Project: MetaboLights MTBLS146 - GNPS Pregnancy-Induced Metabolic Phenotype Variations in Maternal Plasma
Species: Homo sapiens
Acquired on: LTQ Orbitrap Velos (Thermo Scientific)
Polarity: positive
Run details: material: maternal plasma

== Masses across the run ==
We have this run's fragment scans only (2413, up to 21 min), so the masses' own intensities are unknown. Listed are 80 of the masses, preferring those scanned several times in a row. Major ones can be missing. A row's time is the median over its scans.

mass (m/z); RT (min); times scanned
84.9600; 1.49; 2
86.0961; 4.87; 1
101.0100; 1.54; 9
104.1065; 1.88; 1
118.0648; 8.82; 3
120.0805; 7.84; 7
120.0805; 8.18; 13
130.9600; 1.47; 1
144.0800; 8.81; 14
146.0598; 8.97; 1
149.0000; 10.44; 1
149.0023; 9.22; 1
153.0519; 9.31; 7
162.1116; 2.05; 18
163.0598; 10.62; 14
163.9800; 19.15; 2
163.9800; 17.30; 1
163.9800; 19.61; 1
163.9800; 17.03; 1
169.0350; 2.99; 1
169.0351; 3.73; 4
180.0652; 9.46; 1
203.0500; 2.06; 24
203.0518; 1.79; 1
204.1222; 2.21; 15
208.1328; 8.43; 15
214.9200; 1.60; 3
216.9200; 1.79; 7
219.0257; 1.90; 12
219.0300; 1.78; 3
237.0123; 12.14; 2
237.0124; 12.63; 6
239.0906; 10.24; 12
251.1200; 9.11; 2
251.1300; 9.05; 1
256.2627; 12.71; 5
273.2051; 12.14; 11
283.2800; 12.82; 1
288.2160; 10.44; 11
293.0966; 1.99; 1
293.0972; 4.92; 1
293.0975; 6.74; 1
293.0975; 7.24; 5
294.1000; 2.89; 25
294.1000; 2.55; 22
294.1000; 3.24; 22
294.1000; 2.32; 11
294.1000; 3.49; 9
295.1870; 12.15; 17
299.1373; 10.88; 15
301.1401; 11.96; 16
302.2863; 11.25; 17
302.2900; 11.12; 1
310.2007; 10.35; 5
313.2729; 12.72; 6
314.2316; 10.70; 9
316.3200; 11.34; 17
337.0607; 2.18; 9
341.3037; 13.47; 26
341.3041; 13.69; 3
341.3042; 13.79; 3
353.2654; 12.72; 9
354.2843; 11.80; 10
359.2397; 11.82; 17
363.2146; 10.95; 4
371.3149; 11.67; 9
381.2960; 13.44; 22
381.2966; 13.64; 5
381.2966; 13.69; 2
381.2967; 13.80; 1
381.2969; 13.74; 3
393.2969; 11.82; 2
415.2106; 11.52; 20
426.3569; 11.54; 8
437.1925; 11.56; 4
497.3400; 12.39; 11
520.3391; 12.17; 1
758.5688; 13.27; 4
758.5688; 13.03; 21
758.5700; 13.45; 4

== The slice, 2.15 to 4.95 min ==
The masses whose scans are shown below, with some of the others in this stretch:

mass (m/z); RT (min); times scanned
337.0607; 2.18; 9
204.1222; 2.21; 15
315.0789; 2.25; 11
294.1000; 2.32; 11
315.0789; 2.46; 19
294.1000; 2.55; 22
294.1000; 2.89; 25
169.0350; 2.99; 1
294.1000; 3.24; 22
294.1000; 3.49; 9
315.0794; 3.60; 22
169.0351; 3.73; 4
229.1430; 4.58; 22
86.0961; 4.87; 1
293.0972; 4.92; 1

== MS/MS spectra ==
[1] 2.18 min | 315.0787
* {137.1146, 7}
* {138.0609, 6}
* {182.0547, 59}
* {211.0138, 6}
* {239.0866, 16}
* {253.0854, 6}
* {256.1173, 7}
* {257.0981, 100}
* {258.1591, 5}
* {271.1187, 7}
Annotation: Ion formula probably C10H16N2NaO8+. This scan alone may not settle the call. Much of the strong signal is not assigned to this ion.

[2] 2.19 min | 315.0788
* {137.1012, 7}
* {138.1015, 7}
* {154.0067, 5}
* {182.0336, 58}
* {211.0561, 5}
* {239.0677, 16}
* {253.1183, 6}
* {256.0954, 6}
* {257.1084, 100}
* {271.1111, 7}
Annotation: Ion formula probably C10H16N2NaO8+. This scan alone may not settle the call. Much of the strong signal is not assigned to this ion.

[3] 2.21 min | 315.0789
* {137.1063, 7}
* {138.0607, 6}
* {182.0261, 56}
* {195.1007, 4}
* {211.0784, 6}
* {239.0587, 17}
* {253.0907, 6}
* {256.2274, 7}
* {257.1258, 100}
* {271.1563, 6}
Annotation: Ion formula C10H16N2NaO8+; adduct and structure open. This scan alone may not settle the call. Much of the strong signal is not assigned to this ion.

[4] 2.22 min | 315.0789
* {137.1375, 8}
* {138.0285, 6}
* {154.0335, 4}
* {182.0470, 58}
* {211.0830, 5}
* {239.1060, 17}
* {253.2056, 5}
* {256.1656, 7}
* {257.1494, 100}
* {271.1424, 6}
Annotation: Ion formula probably C10H16N2NaO8+. This scan alone may not settle the call. Much of the strong signal is not assigned to this ion.

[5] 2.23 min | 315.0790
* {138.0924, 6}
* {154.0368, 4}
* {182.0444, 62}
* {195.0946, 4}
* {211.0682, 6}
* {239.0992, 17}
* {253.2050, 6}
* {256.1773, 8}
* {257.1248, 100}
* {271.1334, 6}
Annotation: Ion formula probably C10H16N2NaO8+. This scan alone may not settle the call. Much of the strong signal is not assigned to this ion.

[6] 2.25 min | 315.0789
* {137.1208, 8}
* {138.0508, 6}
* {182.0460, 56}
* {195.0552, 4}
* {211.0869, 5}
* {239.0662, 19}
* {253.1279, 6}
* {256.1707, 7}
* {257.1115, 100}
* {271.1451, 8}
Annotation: Ion formula probably C10H16N2NaO8+. This scan alone may not settle the call. Much of the strong signal is not assigned to this ion.

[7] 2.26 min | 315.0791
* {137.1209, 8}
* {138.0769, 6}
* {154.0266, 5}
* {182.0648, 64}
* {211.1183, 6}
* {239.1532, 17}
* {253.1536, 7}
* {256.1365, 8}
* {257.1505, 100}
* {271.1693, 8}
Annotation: Ion formula C10H16N2NaO8+; adduct and structure open. This scan alone may not settle the call. Much of the strong signal is not assigned to this ion.

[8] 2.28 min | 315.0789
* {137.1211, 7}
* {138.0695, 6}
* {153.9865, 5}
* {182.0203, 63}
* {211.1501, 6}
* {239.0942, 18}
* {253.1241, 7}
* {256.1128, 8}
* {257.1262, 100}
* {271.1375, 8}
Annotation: Ion formula probably C10H16N2NaO8+. This scan alone may not settle the call. Much of the strong signal is not assigned to this ion.

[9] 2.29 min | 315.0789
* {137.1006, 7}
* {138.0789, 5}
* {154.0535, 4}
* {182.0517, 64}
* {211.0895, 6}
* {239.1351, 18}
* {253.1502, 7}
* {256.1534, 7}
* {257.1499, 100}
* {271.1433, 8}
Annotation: Ion formula probably C10H16N2NaO8+. This scan alone may not settle the call. Much of the strong signal is not assigned to this ion.

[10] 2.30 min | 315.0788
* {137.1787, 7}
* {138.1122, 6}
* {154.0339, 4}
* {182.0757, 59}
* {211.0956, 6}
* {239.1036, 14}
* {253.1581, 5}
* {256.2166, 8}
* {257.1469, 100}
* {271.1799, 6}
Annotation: Ion formula probably C10H16N2NaO8+. This scan alone may not settle the call. Much of the strong signal is not assigned to this ion.

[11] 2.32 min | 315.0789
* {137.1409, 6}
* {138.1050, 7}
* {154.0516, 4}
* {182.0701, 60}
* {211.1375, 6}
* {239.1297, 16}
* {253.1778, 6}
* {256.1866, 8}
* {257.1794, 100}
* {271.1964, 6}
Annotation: Ion formula probably C10H16N2NaO8+. This scan alone may not settle the call. Much of the strong signal is not assigned to this ion.

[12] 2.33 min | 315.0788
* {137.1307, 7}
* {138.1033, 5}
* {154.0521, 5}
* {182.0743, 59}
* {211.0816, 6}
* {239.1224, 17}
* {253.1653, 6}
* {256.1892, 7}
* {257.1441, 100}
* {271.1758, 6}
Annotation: Ion formula probably C10H16N2NaO8+. This scan alone may not settle the call. Much of the strong signal is not assigned to this ion.

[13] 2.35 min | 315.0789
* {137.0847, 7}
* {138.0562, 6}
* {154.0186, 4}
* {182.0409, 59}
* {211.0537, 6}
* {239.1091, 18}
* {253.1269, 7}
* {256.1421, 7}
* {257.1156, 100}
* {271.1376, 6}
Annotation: Ion formula probably C10H16N2NaO8+. This scan alone may not settle the call. Much of the strong signal is not assigned to this ion.

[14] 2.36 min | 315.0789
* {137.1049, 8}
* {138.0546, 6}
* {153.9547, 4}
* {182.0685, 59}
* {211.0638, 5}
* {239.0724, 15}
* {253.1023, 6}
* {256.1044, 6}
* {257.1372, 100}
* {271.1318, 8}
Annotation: Ion formula probably C10H16N2NaO8+. This scan alone may not settle the call. Much of the strong signal is not assigned to this ion.

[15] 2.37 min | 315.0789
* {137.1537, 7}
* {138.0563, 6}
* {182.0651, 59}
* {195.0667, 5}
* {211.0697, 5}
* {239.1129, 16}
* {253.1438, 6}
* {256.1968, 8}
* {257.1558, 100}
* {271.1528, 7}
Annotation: Ion formula C10H16N2NaO8+; adduct and structure open. This scan alone may not settle the call. Much of the strong signal is not assigned to this ion.

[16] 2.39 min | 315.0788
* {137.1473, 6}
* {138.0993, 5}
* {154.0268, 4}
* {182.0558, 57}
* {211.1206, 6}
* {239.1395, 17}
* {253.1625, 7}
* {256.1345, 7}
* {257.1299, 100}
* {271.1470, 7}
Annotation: Ion formula probably C10H16N2NaO8+. This scan alone may not settle the call. Much of the strong signal is not assigned to this ion.

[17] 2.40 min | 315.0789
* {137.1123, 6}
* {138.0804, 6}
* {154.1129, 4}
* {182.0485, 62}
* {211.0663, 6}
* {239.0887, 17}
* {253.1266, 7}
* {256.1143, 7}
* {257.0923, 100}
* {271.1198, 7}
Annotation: Ion formula probably C10H16N2NaO8+. This scan alone may not settle the call. Much of the strong signal is not assigned to this ion.

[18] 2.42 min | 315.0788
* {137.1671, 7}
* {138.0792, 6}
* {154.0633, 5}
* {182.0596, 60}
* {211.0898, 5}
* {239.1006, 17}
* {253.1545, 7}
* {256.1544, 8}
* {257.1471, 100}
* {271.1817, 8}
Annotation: Ion formula probably C10H16N2NaO8+. This scan alone may not settle the call. Much of the strong signal is not assigned to this ion.

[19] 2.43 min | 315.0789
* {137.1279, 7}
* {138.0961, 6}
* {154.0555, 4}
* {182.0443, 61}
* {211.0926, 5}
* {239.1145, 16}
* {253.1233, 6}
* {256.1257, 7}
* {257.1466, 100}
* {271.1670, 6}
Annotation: Ion formula probably C10H16N2NaO8+. This scan alone may not settle the call. Much of the strong signal is not assigned to this ion.

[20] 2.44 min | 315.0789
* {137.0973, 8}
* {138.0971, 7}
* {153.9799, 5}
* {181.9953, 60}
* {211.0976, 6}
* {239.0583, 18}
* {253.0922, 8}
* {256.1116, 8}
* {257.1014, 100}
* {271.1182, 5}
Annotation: Ion formula probably C10H16N2NaO8+. This scan alone may not settle the call. Much of the strong signal is not assigned to this ion.

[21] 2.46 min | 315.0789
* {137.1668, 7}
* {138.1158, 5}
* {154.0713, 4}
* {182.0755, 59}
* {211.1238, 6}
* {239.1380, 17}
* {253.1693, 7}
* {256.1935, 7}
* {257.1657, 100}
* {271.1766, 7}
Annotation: Ion formula probably C10H16N2NaO8+. This scan alone may not settle the call. Much of the strong signal is not assigned to this ion.

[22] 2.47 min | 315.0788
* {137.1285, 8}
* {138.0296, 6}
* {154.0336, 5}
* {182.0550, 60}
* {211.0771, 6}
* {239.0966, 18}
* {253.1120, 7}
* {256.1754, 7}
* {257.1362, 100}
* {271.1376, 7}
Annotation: Ion formula probably C10H16N2NaO8+. This scan alone may not settle the call. Much of the strong signal is not assigned to this ion.

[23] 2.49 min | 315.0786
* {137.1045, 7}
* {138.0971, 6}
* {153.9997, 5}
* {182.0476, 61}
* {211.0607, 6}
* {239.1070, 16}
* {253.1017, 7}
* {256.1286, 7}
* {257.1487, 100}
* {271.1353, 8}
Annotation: Ion formula probably C10H16N2NaO8+. This scan alone may not settle the call. Much of the strong signal is not assigned to this ion.

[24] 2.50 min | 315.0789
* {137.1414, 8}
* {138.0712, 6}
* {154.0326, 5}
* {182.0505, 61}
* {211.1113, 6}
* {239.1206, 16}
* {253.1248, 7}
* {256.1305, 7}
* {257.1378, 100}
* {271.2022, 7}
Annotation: Ion formula probably C10H16N2NaO8+. This scan alone may not settle the call. Much of the strong signal is not assigned to this ion.

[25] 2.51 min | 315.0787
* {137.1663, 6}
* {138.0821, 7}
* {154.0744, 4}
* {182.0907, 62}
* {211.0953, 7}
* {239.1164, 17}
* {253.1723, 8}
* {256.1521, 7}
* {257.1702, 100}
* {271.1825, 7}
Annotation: Ion formula probably C10H16N2NaO8+. This scan alone may not settle the call. Much of the strong signal is not assigned to this ion.

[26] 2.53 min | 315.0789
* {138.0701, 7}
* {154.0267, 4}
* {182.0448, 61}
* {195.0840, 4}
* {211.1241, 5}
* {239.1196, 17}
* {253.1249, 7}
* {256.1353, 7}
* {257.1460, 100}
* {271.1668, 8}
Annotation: Ion formula probably C10H16N2NaO8+. This scan alone may not settle the call. Much of the strong signal is not assigned to this ion.

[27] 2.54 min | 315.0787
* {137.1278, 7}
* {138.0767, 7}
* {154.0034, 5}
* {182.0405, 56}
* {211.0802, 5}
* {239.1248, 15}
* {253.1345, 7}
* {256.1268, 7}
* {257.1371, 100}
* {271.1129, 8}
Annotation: Ion formula probably C10H16N2NaO8+. This scan alone may not settle the call. Much of the strong signal is not assigned to this ion.

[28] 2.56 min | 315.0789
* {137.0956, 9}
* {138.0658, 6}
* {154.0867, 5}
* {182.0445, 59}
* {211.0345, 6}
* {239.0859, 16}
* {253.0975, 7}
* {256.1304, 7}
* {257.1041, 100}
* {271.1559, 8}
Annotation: Ion formula probably C10H16N2NaO8+. This scan alone may not settle the call. Much of the strong signal is not assigned to this ion.

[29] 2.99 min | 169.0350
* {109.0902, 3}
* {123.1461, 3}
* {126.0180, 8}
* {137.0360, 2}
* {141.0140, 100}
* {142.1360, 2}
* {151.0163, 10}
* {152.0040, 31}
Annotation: Ion formula probably C5H5N4O3+. This scan alone may not settle the call. Much of the strong signal is not assigned to this ion.

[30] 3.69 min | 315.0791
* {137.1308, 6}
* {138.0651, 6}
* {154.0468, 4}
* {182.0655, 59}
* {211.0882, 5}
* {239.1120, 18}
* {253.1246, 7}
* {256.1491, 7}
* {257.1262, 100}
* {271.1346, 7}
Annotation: Ion formula probably C10H16N2NaO8+. This scan alone may not settle the call. Much of the strong signal is not assigned to this ion.

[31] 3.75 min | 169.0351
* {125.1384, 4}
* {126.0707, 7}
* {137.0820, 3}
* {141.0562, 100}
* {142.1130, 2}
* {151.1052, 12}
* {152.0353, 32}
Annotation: Ion formula C5H5N4O3+; adduct and structure open. This scan alone may not settle the call. Much of the strong signal is not assigned to this ion.

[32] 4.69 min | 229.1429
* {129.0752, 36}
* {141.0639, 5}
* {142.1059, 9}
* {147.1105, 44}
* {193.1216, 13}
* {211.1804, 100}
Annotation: Ion formula C12H21O4+; adduct and structure open. This scan alone may not settle the call. Much of the strong signal is not assigned to this ion.

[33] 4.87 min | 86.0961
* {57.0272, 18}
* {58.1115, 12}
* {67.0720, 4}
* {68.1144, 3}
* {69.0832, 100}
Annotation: Ion formula probably C5H12N+. This scan alone may not settle the call. Much of the strong signal is not assigned to this ion.

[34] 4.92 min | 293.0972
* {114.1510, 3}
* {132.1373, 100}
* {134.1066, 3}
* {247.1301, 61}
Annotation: Ion formula probably C10H17N2O8+. This ion alone may not settle the call. Much of the strong signal is not assigned to this ion.

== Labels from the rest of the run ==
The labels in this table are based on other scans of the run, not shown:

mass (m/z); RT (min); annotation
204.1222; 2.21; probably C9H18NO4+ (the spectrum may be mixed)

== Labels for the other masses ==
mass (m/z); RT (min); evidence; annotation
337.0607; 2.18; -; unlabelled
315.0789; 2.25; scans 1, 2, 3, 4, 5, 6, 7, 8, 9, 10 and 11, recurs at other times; tentatively C10H16N2NaO8+ (the spectrum may be mixed) (perhaps background, or a peak's tail)
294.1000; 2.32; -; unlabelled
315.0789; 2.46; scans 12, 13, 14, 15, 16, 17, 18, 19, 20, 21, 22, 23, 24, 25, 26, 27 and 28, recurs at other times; tentatively C10H16N2NaO8+ (the spectrum may be mixed) (perhaps background, or a peak's tail)
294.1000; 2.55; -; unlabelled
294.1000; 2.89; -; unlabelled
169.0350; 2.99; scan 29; tentatively C5H5N4O3+ (the spectrum may be mixed)
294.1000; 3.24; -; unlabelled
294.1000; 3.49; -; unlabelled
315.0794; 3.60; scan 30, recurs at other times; tentatively C10H16N2NaO8+ (the spectrum may be mixed) (perhaps background, or a peak's tail)
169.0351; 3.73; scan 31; probably C5H5N4O3+ (the spectrum may be mixed)
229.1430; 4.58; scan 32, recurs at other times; probably C12H21O4+ (the spectrum may be mixed) (perhaps background, or a peak's tail)
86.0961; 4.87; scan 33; tentatively C5H12N+ (the spectrum may be mixed)
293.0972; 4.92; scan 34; tentatively C10H17N2O8+ (the spectrum may be mixed)